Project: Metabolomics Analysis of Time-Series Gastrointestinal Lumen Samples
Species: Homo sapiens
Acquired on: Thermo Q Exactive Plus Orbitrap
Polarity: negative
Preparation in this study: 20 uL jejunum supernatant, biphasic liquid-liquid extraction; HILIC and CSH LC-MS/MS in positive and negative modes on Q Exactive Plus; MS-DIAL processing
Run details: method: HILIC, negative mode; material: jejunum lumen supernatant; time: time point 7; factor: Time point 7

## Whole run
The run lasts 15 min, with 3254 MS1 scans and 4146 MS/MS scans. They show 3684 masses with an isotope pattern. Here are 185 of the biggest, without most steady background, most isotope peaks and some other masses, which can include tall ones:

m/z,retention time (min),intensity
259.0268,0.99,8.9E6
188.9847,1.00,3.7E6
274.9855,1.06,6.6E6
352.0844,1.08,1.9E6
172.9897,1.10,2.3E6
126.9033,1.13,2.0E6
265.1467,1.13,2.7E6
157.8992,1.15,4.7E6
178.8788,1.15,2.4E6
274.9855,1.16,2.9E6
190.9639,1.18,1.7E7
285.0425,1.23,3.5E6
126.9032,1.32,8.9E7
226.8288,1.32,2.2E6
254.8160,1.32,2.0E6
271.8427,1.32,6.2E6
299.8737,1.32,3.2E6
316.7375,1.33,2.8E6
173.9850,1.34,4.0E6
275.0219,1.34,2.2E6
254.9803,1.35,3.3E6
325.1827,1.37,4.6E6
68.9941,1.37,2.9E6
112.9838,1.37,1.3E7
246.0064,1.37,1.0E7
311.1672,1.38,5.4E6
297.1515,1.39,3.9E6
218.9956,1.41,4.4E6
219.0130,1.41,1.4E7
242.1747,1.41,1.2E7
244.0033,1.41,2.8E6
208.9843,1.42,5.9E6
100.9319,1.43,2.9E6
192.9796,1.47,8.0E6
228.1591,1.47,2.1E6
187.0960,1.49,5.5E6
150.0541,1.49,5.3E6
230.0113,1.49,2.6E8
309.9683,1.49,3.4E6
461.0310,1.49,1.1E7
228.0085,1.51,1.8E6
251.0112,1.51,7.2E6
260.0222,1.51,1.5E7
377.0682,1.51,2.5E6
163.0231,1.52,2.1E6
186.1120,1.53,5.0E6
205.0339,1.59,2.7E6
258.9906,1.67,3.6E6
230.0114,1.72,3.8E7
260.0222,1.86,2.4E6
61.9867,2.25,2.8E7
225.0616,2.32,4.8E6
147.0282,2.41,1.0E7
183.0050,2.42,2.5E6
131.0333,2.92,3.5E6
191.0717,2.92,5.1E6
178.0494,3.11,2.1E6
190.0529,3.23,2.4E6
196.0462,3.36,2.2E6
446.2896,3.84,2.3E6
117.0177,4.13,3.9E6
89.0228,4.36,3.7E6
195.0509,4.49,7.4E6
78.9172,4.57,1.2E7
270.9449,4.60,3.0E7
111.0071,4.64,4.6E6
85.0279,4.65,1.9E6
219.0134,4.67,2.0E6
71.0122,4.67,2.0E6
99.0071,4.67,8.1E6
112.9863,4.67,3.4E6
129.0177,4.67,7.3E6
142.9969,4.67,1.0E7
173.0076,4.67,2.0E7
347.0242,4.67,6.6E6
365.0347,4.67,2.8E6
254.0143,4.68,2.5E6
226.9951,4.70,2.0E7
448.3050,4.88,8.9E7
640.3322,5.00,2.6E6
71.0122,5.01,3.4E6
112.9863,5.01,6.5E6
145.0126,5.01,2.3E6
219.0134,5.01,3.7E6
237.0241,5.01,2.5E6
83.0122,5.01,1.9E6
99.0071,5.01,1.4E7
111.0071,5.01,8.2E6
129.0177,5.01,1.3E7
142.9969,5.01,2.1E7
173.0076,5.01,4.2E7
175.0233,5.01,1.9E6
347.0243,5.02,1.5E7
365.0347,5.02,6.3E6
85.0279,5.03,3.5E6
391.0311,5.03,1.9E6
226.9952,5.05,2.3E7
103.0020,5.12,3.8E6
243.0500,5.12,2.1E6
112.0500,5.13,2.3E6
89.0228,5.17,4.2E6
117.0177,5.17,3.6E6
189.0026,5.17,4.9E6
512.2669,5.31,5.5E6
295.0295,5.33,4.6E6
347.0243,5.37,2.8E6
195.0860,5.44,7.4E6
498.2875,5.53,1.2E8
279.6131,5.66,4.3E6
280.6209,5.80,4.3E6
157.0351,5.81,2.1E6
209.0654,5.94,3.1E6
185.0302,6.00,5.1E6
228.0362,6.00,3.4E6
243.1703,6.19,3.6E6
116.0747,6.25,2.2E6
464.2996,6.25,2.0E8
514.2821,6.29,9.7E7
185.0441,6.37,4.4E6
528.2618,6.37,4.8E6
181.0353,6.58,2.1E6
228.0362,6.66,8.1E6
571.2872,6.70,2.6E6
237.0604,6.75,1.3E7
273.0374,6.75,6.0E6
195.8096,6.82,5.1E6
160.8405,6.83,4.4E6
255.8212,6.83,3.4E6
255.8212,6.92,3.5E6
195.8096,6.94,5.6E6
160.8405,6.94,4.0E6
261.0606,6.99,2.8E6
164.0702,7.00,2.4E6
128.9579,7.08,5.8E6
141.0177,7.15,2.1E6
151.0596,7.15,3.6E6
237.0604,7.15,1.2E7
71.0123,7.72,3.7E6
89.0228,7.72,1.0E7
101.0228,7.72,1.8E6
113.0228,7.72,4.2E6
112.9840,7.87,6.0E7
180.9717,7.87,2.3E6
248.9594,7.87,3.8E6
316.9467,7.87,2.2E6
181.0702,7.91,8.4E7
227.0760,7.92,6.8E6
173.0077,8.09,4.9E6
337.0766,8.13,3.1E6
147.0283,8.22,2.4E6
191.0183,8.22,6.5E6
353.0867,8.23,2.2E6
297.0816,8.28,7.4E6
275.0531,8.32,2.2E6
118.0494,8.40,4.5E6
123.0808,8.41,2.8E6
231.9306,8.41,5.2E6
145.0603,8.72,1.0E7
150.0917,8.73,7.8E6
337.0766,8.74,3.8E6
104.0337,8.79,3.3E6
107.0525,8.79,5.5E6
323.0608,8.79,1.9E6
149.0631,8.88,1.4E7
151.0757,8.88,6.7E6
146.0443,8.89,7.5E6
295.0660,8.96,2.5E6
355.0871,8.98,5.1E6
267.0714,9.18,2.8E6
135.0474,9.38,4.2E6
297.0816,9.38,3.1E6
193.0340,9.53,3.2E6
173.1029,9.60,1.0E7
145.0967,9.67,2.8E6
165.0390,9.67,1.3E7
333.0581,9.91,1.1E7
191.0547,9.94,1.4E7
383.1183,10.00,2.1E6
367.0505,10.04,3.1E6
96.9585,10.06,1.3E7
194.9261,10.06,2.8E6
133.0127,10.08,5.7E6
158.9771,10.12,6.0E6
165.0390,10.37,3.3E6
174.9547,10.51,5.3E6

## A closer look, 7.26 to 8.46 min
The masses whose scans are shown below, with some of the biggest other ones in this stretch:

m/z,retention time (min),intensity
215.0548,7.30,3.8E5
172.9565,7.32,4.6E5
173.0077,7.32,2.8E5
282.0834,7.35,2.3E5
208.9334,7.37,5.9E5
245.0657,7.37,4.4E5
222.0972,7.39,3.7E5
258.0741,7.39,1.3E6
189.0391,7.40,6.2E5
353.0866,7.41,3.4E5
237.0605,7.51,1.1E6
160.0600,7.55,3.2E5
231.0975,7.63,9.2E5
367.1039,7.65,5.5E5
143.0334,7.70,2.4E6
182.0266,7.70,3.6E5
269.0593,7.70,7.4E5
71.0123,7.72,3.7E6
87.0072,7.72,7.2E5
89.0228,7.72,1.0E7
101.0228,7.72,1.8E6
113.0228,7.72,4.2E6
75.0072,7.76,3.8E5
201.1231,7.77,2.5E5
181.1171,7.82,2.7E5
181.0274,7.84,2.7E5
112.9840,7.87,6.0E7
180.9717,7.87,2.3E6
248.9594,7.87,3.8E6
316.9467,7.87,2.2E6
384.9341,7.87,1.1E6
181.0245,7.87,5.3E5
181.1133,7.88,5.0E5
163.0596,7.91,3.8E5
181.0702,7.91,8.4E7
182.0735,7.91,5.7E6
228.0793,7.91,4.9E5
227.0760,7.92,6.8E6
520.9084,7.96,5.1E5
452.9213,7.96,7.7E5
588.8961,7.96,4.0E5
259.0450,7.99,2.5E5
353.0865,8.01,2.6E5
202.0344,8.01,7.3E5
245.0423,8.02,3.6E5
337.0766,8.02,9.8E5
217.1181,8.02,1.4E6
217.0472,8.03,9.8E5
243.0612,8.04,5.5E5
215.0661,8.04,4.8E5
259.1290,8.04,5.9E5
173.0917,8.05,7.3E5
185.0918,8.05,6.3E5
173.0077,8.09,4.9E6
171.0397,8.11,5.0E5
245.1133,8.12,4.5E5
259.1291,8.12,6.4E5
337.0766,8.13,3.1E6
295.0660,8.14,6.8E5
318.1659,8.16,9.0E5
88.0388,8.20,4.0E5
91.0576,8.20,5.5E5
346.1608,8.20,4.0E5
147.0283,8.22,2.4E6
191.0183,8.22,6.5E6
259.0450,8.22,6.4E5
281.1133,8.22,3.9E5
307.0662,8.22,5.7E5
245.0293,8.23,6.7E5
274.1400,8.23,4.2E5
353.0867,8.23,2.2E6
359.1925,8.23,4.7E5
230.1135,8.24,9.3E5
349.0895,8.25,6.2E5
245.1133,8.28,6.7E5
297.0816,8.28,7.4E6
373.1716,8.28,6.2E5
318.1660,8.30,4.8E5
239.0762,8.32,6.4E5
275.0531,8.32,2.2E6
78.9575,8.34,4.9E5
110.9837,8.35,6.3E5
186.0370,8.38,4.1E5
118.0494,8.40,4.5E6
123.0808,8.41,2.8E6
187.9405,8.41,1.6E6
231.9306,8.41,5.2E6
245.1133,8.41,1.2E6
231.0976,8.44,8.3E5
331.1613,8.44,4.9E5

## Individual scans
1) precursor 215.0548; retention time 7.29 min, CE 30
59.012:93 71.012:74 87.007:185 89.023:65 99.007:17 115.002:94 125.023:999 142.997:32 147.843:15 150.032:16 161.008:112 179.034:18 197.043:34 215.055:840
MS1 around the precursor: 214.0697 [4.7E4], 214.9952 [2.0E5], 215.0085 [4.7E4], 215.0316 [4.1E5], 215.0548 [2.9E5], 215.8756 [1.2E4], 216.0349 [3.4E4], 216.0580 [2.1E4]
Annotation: Ion formula C9H11O6-; adduct and structure open. Estimated probability 0.95.
Fragment ions:
- 59.012: C2H3O2-
- 71.012: C3H3O2-
- 87.007: C3H3O3-
- 89.023: C3H5O3-
- 115.002: C4H3O4-
- 125.023: C6H5O3-
- 161.008: C5H5O6-
- 215.055: C9H11O6- (precursor)

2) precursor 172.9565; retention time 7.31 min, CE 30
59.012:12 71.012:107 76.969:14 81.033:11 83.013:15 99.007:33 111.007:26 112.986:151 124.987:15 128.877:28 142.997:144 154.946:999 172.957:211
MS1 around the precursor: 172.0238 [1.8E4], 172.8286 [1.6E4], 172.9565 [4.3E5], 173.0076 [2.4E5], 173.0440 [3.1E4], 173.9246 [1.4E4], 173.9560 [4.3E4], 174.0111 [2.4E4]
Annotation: Likely inorganic or metal-containing ion. Estimated probability 0.80.

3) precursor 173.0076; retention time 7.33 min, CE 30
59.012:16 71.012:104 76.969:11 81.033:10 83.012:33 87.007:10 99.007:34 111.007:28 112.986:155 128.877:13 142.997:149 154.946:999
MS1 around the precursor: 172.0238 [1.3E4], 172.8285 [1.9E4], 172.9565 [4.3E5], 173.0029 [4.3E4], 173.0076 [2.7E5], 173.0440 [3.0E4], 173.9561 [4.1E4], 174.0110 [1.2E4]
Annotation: Ion formula C6H5O6-; adduct and structure open. Much of the strong signal is not assigned to this ion. The spectrum may be mixed.

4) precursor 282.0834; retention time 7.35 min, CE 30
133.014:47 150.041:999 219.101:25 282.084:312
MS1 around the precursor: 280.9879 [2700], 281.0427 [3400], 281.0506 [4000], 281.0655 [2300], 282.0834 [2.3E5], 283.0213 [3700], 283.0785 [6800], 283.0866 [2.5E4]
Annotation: [M-H]- of C10H13N5O5; a weak lead is Guanosine, Nc1nc2c(ncn2C2OC(CO)C(O)C2O)c(=O)[nH]1 or something close to it. Estimated probability 0.52.
Possible structures for C10H13N5O5 [M-H]- (probability):
- Guanosine, Nc1nc2c(ncn2C2OC(CO)C(O)C2O)c(=O)[nH]1 0.41
- Crotonoside, Nc1nc(O)nc2c1ncn2C1OC(CO)C(O)C1O 0.06
- Nc1c2ncn(C3OC(CO)C(O)C3O)c2nc[n+]1[O-] 0.04
- Nc1nc2c(ncn2CC2OC(O)C(O)C2O)c(=O)[nH]1 0.03
- not listed 0.46
Fragment ions:
- 150.041: C5H4N5O-
- 282.084: C10H12N5O5- (precursor)

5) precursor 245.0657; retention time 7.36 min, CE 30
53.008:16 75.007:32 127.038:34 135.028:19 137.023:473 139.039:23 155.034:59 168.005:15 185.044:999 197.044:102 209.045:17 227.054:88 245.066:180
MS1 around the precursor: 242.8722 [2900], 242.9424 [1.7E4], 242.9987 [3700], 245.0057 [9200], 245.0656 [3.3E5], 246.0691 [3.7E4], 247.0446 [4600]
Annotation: Ion formula C10H13O7-; adduct and structure open. Estimated probability 0.99.
Fragment ions:
- 137.023: C7H5O3-
- 155.034: C7H7O4-
- 185.044: C8H9O5-
- 197.044: C9H9O5-
- 227.054: C10H11O6-
- 245.066: C10H13O7- (precursor)

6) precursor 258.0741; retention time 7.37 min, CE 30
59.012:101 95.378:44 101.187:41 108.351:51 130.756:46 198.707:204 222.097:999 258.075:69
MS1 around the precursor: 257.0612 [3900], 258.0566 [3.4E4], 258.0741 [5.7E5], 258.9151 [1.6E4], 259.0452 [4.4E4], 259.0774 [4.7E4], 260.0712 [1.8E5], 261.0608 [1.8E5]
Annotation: Ion C8H17ClNO6-, likely [M+Cl]- of C8H17NO6; structure open. Estimated probability 0.97.
Possible structures for C8H17NO6 [M+Cl]- (probability):
- N-(1,3,4,5,6-pentahydroxyhexan-2-yl)acetamide, CC(=O)NC(CO)C(O)C(O)C(O)CO 0.23
- not listed 0.77
Fragment ions:
- 59.012: C2H3O2-
- 222.097: C8H16NO6-
- 258.075: C8H17ClNO6- (precursor)

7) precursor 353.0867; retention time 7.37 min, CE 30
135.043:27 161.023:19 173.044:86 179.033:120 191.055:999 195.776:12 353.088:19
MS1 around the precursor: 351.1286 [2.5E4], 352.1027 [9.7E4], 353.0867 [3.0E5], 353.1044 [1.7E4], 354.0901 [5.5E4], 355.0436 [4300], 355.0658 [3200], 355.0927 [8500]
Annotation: Likely Chlorogenic Acid, O=C(C=Cc1ccc(O)c(O)c1)OC1CC(O)(C(=O)O)CC(O)C1O (C16H18O9, [M-H]-). Estimated probability 0.89.
Possible structures for C16H18O9 [M-H]- (probability):
- Chlorogenic Acid, O=C(C=Cc1ccc(O)c(O)c1)OC1CC(O)(C(=O)O)CC(O)C1O 0.89
- not listed 0.11
Fragment ions:
- 173.044: C7H9O5- (piece *C1CC(O)(C(=O)O)CC(O)C1O)
- 179.033: C9H7O4- caffeate
- 191.055: C7H11O6- quinate
- 353.088: C16H17O9- (precursor)

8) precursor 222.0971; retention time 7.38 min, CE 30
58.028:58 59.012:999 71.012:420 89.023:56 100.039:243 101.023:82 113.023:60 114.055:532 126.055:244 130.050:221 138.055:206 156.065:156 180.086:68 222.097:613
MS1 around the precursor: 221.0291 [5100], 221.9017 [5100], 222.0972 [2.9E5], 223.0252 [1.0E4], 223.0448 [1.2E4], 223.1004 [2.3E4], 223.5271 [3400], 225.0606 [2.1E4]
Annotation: Comes out with scan 6, and together they fit one molecule, C8H17NO6, as [M+Cl]- there and [M-H]- here. That would make the ion C8H16NO6-.
Possible structures for C8H17NO6 [M-H]- (probability):
- N-(1,3,4,5,6-pentahydroxyhexan-2-yl)acetamide, CC(=O)NC(CO)C(O)C(O)C(O)CO 0.41
- N-[(2S,3R,4R,5R)-2,3,4,5,6-pentahydroxyhexyl]acetamide, CC(=O)NCC(O)C(O)C(O)C(O)CO 0.03
- CC(=O)NC(CO)C(O)C(CO)OCO 0.03
- not listed 0.53
Fragment ions:
- 58.028: C2H4NO-
- 59.012: C2H3O2-
- 71.012: C3H3O2-
- 89.023: C3H5O3-
- 100.039: C4H6NO2-
- 101.023: C4H5O3-
- 113.023: C5H5O3-
- 114.055: C5H8NO2-
- 126.055: C6H8NO2-
- 130.050: C5H8NO3-
- 138.055: C7H8NO2-
- 156.065: C7H10NO3-
- 180.086: C6H14NO5-
- 222.097: C8H16NO6- (precursor)

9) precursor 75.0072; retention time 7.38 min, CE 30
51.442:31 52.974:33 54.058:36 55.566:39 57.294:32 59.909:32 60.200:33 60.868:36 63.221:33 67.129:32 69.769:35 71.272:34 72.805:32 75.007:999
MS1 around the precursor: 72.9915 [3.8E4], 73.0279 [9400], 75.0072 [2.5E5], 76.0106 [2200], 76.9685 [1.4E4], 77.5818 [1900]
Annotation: Likely inorganic or metal-containing ion. Estimated probability 0.65.

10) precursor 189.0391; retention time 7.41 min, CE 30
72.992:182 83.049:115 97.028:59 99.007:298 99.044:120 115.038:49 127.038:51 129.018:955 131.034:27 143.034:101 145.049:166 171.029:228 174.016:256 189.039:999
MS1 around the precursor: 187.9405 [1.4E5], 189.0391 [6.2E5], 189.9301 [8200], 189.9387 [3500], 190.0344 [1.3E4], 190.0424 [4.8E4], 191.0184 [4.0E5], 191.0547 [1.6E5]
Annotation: Ion formula C7H9O6-; adduct and structure open. Estimated probability 1.00.
Fragment ions:
- 72.992: C2HO3-
- 83.049: C5H7O-
- 97.028: C5H5O2-
- 99.007: C4H3O3-
- 99.044: C5H7O2-
- 115.038: C5H7O3-
- 127.038: C6H7O3-
- 129.018: C5H5O4-
- 143.034: C6H7O4-
- 145.049: C6H9O4-
- 171.029: C7H7O5-
- 189.039: C7H9O6- (precursor)

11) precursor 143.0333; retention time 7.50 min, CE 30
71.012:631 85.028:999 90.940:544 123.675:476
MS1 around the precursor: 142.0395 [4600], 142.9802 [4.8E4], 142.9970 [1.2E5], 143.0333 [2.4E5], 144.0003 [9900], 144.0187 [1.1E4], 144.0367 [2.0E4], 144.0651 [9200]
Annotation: Ion formula C6H7O4-; adduct and structure open. Estimated probability 0.92.
Fragment ions:
- 71.012: C3H3O2-
- 85.028: C4H5O2-

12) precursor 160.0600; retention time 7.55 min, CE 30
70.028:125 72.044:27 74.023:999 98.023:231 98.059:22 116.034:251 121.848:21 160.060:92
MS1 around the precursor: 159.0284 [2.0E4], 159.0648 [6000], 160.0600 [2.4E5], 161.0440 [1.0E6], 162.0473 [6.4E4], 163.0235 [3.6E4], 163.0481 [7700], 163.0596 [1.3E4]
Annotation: [M-H]- of C6H11NO4; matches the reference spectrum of CC(=O)NC(C(=O)O)C(C)O. Isomers are not excluded.
Fragment ions:
- 70.028: C3H4NO-
- 72.044: C3H6NO-
- 74.023: C2H4NO2- glycinate
- 98.023: C4H4NO2-
- 116.034: C4H6NO3-
- 160.060: C6H10NO4- (precursor)

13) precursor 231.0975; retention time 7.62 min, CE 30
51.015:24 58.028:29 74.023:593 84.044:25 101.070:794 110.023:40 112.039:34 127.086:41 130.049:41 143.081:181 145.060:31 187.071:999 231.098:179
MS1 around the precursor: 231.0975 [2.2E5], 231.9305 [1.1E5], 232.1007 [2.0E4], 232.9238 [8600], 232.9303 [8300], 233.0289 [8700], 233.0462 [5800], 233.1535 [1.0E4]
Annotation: Ion C9H15N2O5-, likely [M-H]- of C9H16N2O5; structure open. Estimated probability 0.99. Likely class: Carboxylic acids and derivatives.
Possible structures for C9H16N2O5 [M-H]- (probability):
- 2-[[(2S)-2-acetamidopropanoyl]amino]-3-hydroxybutanoic acid, CC(=O)NC(C)C(=O)NC(C(=O)O)C(C)O (in silico) 0.14
- not listed 0.86
Fragment ions:
- 74.023: C2H4NO2-
- 101.070: C4H9N2O-
- 110.023: C5H4NO2-
- 127.086: C6H11N2O-
- 130.049: C5H8NO3-
- 143.081: C6H11N2O2-
- 187.071: C7H11N2O4-
- 231.098: C9H15N2O5- (precursor)

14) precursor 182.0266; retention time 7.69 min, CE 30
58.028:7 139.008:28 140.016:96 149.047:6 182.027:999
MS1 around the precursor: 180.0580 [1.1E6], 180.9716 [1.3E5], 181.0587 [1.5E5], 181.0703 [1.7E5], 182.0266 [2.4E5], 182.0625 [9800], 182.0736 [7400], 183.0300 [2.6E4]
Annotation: Ion C8H8NO2S-, likely [M-H]- of C8H9NO2S; structure open. Estimated probability 1.00.
Possible structures for C8H9NO2S [M-H]- (probability):
- N-(4-hydroxy-3-sulfanylphenyl)acetamide, CC(=O)Nc1ccc(O)c(S)c1 0.19
- N-(3-hydroxy-4-sulfanylphenyl)acetamide, CC(=O)Nc1ccc(S)c(O)c1 (in silico) 0.03
- not listed 0.78
Fragment ions:
- 58.028: C2H4NO-
- 140.016: C6H6NOS-
- 182.027: C8H8NO2S- (precursor)

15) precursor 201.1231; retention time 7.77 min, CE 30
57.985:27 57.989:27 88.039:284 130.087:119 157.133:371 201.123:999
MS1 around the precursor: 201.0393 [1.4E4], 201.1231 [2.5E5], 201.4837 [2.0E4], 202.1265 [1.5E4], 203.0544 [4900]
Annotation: Likely Ala-Leu, CC(C)CC(NC(=O)C(C)N)C(=O)O or a close isomer (C9H18N2O3, [M-H]-). Estimated probability 0.79. Likely class: Carboxylic acids and derivatives.
Fragment ions:
- 88.039: C3H6NO2-
- 130.087: C6H12NO2-
- 157.133: C8H17N2O-
- 201.123: C9H17N2O3- (precursor)

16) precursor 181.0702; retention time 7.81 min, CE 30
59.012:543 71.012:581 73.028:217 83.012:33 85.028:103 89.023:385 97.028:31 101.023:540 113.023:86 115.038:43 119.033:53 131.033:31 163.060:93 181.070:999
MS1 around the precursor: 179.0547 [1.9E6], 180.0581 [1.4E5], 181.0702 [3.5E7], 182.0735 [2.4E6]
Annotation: Tentative: Mannitol (C6H14O6, [M-H]-), OCC(O)C(O)C(O)C(O)CO, or a close isomer.
Fragment ions:
- 59.012: C2H3O2-
- 71.012: C3H3O2-
- 73.028: C3H5O2-
- 83.012: C4H3O2-
- 85.028: C4H5O2-
- 89.023: C3H5O3-
- 97.028: C5H5O2-
- 101.023: C4H5O3-
- 113.023: C5H5O3-
- 115.038: C5H7O3-
- 119.033: C4H7O4-
- 131.033: C5H7O4-
- 163.060: C6H11O5-
- 181.070: C6H13O6- (precursor)

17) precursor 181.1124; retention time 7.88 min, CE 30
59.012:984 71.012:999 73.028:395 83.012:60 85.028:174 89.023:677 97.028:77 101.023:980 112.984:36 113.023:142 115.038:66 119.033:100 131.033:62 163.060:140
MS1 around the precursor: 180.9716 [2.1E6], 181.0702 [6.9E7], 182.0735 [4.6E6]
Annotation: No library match. Formula: undetermined. The spectrum may be mixed.

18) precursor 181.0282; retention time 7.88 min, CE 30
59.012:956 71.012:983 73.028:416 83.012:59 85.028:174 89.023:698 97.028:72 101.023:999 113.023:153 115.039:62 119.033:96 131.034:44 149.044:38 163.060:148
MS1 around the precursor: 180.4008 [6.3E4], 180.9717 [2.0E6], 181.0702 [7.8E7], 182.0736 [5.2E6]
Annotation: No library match. Candidate ion formulas, none certain: C4H9N2O4S- 0.28. Low-mass fragments fit 89.023 C3H5O3-, 73.028 C3H5O2-, 71.012 C3H3O2-, 59.012 C2H3O2-. Possible markers: 89.023 (lactate). The spectrum may be mixed.

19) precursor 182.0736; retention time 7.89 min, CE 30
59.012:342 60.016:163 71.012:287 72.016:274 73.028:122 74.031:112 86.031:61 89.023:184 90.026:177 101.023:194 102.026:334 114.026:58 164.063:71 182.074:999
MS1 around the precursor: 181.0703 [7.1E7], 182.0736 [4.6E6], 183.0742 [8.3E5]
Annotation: Ion formula C6H13O6-; adduct and structure open. What was isolated is the M+1 isotope of that ion.

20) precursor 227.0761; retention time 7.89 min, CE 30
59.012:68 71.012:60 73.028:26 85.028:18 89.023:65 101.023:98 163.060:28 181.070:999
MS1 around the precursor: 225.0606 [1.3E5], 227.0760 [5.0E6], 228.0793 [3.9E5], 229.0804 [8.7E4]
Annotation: Comes out with scan 16, and together they fit one molecule, C6H14O6, as [M-H]- there and [M+HCOO]- here. So this ion is probably C7H15O8-.
Fragment ions:
- 59.012: C2H3O2-
- 71.012: C3H3O2-
- 89.023: C3H5O3-
- 101.023: C4H5O3-
- 181.070: C6H13O6-

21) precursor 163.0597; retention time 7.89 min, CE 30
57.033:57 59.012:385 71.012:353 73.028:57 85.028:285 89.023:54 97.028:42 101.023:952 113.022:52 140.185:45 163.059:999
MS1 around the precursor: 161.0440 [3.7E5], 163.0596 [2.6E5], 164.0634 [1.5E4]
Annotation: Appears at about the same time as scan 16, and the two masses fit one molecule, C6H14O6, as [M-H]- there and [M-H-H2O]- here. So this ion is probably C6H11O5-.
Fragment ions:
- 57.033: C3H5O-
- 59.012: C2H3O2-
- 71.012: C3H3O2-
- 73.028: C3H5O2-
- 85.028: C4H5O2-
- 89.023: C3H5O3-
- 97.028: C5H5O2-
- 101.023: C4H5O3-
- 113.022: C5H5O3-
- 163.059: C6H11O5- (precursor)

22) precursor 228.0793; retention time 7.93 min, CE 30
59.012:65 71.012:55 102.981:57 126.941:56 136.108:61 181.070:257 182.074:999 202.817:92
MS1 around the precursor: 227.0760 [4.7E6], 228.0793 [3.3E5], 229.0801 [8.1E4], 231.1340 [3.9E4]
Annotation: Ion formula C7H15O8-; adduct and structure open. What was isolated is the M+1 isotope of that ion.

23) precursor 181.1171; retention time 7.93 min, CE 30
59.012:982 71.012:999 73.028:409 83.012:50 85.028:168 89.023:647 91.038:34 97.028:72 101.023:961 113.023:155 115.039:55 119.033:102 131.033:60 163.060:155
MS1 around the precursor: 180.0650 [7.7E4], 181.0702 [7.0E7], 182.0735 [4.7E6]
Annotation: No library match. Candidate ion formulas, none certain: C6H17N2O4- 0.25. The spectrum may be mixed.

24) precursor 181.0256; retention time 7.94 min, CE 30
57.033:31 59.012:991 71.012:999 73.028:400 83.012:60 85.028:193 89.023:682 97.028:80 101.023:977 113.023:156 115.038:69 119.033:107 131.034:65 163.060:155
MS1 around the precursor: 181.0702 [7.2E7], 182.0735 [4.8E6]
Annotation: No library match. Candidate ion formulas, none certain: C5H10O5P- 0.68; C7H5N2O4- 0.30. The first would be C5H11O5P as [M-H]-. Under C5H10O5P-: assigned ions: 97.028 C5H5O2-, 85.028 C4H5O2-, 83.012 C4H3O2-, 73.028 C3H5O2-, 71.012 C3H3O2-, 59.012 C2H3O2-. The spectrum may be mixed.

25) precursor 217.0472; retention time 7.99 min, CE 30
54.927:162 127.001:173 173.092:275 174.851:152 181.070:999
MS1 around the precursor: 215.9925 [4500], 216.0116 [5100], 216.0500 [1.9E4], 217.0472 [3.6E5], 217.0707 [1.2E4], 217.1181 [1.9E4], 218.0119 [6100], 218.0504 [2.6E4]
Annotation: [M+Cl]- of C6H14O6; a weak lead is Mannitol, OCC(O)C(O)C(O)C(O)CO or something close to it. A better scan would help confirm this. Estimated probability 0.63.
Possible structures for C6H14O6 [M+Cl]- (probability):
- Mannitol, OCC(O)C(O)C(O)C(O)CO 0.37
- 2-(hydroxymethyl)pentane-1,2,3,4,5-pentol, OCC(O)C(O)C(O)(CO)CO 0.03
- 1-methoxypentane-1,2,3,4,5-pentol, COC(O)C(O)C(O)C(O)CO 0.03
- 2-(1,3-dihydroxypropan-2-ylperoxy)propane-1,3-diol, OCC(CO)OOC(CO)CO 0.03
- 1-(2,3-dihydroxypropoxy)propane-1,2,3-triol, OCC(O)COC(O)C(O)CO 0.03
- not listed 0.51
Fragment ions:
- 181.070: C6H13O6-

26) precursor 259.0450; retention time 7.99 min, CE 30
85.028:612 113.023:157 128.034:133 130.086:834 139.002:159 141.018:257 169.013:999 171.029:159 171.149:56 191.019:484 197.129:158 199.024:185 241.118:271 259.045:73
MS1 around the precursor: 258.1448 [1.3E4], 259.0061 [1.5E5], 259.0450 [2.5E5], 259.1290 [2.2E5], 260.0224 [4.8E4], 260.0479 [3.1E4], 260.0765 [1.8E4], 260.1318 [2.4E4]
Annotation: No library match. Candidate ion formulas, none certain: C9H12N2O5P- 0.08. The spectrum may be mixed.

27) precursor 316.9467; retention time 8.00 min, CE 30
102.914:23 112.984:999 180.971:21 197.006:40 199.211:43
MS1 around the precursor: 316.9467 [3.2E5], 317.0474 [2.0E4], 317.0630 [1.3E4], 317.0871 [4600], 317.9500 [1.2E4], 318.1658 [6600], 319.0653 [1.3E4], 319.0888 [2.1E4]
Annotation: Likely salt cluster ion: C5H5O10Na4-. A better scan would help confirm this. Estimated probability 0.88.

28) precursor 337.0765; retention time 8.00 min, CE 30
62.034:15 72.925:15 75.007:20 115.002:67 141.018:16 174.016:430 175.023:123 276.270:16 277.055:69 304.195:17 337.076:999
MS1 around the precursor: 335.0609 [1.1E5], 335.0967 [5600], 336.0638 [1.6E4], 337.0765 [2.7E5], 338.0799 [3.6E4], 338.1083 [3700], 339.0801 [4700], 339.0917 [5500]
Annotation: Tentative composition C12H17O11-. Estimated probability 0.76.
Fragment ions:
- 75.007: C2H3O3-
- 115.002: C4H3O4-
- 175.023: C6H7O6-
- 277.055: C10H13O9-
- 337.076: C12H17O11- (precursor)

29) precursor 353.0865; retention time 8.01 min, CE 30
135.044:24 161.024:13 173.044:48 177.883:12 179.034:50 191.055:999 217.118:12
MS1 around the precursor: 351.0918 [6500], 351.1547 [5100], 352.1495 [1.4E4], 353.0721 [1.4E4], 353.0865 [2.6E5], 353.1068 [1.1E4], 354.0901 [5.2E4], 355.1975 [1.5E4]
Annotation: Likely Chlorogenic Acid, O=C(C=Cc1ccc(O)c(O)c1)OC1CC(O)(C(=O)O)CC(O)C1O (C16H18O9, [M-H]-). Estimated probability 0.89.
Possible structures for C16H18O9 [M-H]- (probability):
- Chlorogenic Acid, O=C(C=Cc1ccc(O)c(O)c1)OC1CC(O)(C(=O)O)CC(O)C1O 0.89
- not listed 0.11
Fragment ions:
- 173.044: C7H9O5- (piece *C1CC(O)(C(=O)O)CC(O)C1O)
- 179.034: C9H7O4- caffeate
- 191.055: C7H11O6- quinate

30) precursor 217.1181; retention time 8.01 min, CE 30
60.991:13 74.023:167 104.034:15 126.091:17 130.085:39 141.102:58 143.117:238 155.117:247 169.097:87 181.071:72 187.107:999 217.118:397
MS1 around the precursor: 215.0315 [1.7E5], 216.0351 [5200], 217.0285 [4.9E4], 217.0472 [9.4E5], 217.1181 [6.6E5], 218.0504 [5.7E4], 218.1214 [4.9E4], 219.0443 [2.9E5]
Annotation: Ion C9H17N2O4-, likely [M-H]- of C9H18N2O4; structure open. Estimated probability 0.99. Likely class: Carboxylic acids and derivatives.
Possible structures for C9H18N2O4 [M-H]- (probability):
- Leu-Ser, CC(C)CC(N)C(=O)NC(CO)C(=O)O 0.16
- isoleucylserine, CCC(C)C(N)C(=O)NC(CO)C(=O)O 0.11
- not listed 0.73
Fragment ions:
- 74.023: C2H4NO2-
- 141.102: C7H13N2O-
- 143.117: C7H15N2O-
- 155.117: C8H15N2O-
- 169.097: C8H13N2O2-
- 187.107: C8H15N2O3-
- 217.118: C9H17N2O4- (precursor)

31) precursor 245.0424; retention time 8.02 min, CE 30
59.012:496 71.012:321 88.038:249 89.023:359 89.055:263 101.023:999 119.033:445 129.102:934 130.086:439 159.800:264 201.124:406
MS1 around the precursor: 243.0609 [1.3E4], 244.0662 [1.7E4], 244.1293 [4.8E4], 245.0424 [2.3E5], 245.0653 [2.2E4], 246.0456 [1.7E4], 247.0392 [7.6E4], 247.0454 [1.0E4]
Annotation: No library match. Formula: undetermined. Low-mass fragments fit 89.023 C3H5O3-, 88.038 C3H6NO2-, 71.012 C3H3O2-, 59.012 C2H3O2-. Possible markers: 89.023 (lactate).

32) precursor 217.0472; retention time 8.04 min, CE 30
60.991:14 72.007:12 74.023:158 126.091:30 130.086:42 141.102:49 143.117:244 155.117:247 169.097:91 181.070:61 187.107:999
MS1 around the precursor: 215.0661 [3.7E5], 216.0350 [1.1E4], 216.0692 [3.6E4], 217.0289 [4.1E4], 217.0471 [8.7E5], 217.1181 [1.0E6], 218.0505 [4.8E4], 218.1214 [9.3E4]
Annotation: Ion formula C6H14ClO6-; adduct and structure open. Much of the strong signal is not assigned to this ion. The spectrum may be mixed.

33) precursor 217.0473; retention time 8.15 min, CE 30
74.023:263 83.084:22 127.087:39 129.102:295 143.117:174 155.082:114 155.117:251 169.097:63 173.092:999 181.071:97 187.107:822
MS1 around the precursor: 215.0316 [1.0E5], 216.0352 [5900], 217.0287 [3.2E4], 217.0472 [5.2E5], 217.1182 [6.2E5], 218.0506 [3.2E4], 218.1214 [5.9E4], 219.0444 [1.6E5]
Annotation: Tentative composition C6H14ClO6-. Much of the strong signal is not assigned to this ion. The spectrum may be mixed.

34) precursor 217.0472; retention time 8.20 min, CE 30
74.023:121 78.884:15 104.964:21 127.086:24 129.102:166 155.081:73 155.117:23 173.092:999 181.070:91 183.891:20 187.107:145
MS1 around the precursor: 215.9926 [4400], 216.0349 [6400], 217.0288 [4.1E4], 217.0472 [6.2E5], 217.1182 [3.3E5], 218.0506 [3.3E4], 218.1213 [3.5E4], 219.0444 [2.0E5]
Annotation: Tentative composition C6H14ClO6-. Much of the strong signal is not assigned to this ion.

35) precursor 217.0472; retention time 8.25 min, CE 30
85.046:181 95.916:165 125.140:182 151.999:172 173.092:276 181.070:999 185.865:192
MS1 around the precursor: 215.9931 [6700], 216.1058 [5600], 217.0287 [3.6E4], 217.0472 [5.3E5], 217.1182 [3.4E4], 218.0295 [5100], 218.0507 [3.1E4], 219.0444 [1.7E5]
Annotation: Tentative composition C6H14ClO6-. A better scan would help confirm this. Much of the strong signal is not assigned to this ion.

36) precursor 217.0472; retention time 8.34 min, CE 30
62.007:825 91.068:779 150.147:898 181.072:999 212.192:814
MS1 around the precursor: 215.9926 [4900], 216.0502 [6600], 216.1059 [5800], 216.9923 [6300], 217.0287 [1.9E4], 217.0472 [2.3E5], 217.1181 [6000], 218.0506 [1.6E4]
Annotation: Tentative composition C6H14ClO6-. A better scan would help confirm this. Much of the strong signal is not assigned to this ion.

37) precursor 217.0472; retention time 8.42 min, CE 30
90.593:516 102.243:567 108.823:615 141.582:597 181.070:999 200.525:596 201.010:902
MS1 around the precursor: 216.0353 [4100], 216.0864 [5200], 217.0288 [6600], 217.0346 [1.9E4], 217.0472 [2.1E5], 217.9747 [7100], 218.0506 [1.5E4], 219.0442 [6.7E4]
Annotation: Ion formula C6H14ClO6-; adduct and structure open. Another ion of the same compound would help confirm this. Much of the strong signal is not assigned to this ion.

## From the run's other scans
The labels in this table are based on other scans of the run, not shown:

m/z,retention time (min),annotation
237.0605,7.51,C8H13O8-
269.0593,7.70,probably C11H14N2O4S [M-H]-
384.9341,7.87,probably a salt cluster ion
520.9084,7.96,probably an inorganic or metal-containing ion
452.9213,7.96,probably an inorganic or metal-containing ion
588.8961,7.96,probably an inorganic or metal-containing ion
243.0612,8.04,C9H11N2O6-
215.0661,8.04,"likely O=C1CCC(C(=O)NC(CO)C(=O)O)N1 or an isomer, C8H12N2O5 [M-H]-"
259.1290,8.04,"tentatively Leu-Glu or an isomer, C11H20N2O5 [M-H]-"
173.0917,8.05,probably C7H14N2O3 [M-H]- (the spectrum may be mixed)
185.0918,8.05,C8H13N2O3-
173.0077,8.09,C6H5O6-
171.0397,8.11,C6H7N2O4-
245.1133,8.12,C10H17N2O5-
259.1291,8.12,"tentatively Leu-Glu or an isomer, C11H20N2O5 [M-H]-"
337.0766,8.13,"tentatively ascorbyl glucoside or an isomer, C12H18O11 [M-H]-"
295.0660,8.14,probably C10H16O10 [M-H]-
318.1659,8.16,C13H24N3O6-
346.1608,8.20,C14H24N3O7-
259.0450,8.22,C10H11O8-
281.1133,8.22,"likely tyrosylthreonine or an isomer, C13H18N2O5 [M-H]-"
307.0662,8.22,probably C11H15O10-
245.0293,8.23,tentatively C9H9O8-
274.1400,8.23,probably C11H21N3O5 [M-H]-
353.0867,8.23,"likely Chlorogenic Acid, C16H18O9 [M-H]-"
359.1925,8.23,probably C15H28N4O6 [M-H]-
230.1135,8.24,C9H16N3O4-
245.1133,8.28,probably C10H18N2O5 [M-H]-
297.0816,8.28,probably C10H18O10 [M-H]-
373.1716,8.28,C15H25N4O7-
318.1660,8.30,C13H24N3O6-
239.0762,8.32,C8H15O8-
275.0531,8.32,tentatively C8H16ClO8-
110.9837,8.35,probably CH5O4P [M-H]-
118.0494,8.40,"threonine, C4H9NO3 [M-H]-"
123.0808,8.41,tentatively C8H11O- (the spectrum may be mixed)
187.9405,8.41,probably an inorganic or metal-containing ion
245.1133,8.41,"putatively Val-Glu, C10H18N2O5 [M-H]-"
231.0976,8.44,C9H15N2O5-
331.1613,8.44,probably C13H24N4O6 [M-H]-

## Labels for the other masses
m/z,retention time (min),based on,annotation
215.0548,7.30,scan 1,C9H11O6-
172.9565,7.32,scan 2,probably an inorganic or metal-containing ion
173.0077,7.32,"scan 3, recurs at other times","probably C6H5O6- (the spectrum may be mixed) (perhaps background, or a peak's tail)"
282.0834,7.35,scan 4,"tentatively Guanosine or an isomer, C10H13N5O5 [M-H]-"
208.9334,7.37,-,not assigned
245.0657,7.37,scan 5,C10H13O7-
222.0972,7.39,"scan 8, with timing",probably [M-H]- of the molecule that gives 258.0741 (C8H17NO6)
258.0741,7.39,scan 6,probably C8H17NO6 [M+Cl]-
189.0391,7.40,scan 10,C7H9O6-
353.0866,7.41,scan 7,"likely Chlorogenic Acid, C16H18O9 [M-H]-"
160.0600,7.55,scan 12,"putatively CC(=O)NC(C(=O)O)C(C)O, C6H11NO4 [M-H]-"
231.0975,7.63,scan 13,probably C9H16N2O5 [M-H]-
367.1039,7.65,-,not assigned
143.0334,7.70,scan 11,C6H7O4-
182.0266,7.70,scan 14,probably C8H9NO2S [M-H]-
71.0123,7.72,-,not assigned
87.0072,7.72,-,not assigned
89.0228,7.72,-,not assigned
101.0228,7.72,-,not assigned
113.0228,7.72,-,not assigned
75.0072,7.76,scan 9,probably an inorganic or metal-containing ion
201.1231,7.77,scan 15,"likely Ala-Leu or an isomer, C9H18N2O3 [M-H]-"
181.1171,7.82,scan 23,not assigned
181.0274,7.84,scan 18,not assigned
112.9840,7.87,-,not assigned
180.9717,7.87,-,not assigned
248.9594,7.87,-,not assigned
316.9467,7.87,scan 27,probably a salt cluster ion
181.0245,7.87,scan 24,not assigned
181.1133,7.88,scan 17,not assigned
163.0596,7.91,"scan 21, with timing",probably [M-H-H2O]- of the molecule that gives 181.0702 (tentatively Mannitol or an isomer)
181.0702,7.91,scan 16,"tentatively Mannitol or an isomer, C6H14O6 [M-H]-"
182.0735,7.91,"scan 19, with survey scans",probably an isotope peak of 181.0702
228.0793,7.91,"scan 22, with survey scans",probably an isotope peak of 227.0760
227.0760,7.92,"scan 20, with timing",probably [M+HCOO]- of the molecule that gives 181.0702 (tentatively Mannitol or an isomer)
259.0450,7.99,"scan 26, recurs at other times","not assigned (perhaps background, or a peak's tail)"
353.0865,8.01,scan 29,"likely Chlorogenic Acid, C16H18O9 [M-H]-"
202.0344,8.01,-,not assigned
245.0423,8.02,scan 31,not assigned
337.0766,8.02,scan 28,tentatively C12H17O11-
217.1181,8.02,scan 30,probably C9H18N2O4 [M-H]-
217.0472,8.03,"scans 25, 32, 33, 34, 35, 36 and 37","tentatively Mannitol or an isomer, C6H14O6 [M+Cl]-"
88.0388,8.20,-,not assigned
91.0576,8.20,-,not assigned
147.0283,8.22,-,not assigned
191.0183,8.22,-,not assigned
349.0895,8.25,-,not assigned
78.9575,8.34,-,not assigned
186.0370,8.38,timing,probably [M-H+HCOONa]- of the molecule that gives 118.0494 (threonine)
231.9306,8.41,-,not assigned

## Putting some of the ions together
- At 7.39 min, 2 masses probably come from one molecule, C8H17NO6: 258.0741 [M+Cl]- and 222.0972 [M-H]-.
- At 7.91 min, 3 masses probably come from one molecule, tentatively Mannitol or an isomer (C6H14O6): 181.0702 [M-H]-, 227.0760 [M+HCOO]- and 163.0596 [M-H-H2O]-.
- At 8.40 min, 2 masses probably come from one molecule, threonine (C4H9NO3): 118.0494 [M-H]- and 186.0370 [M-H+HCOONa]-.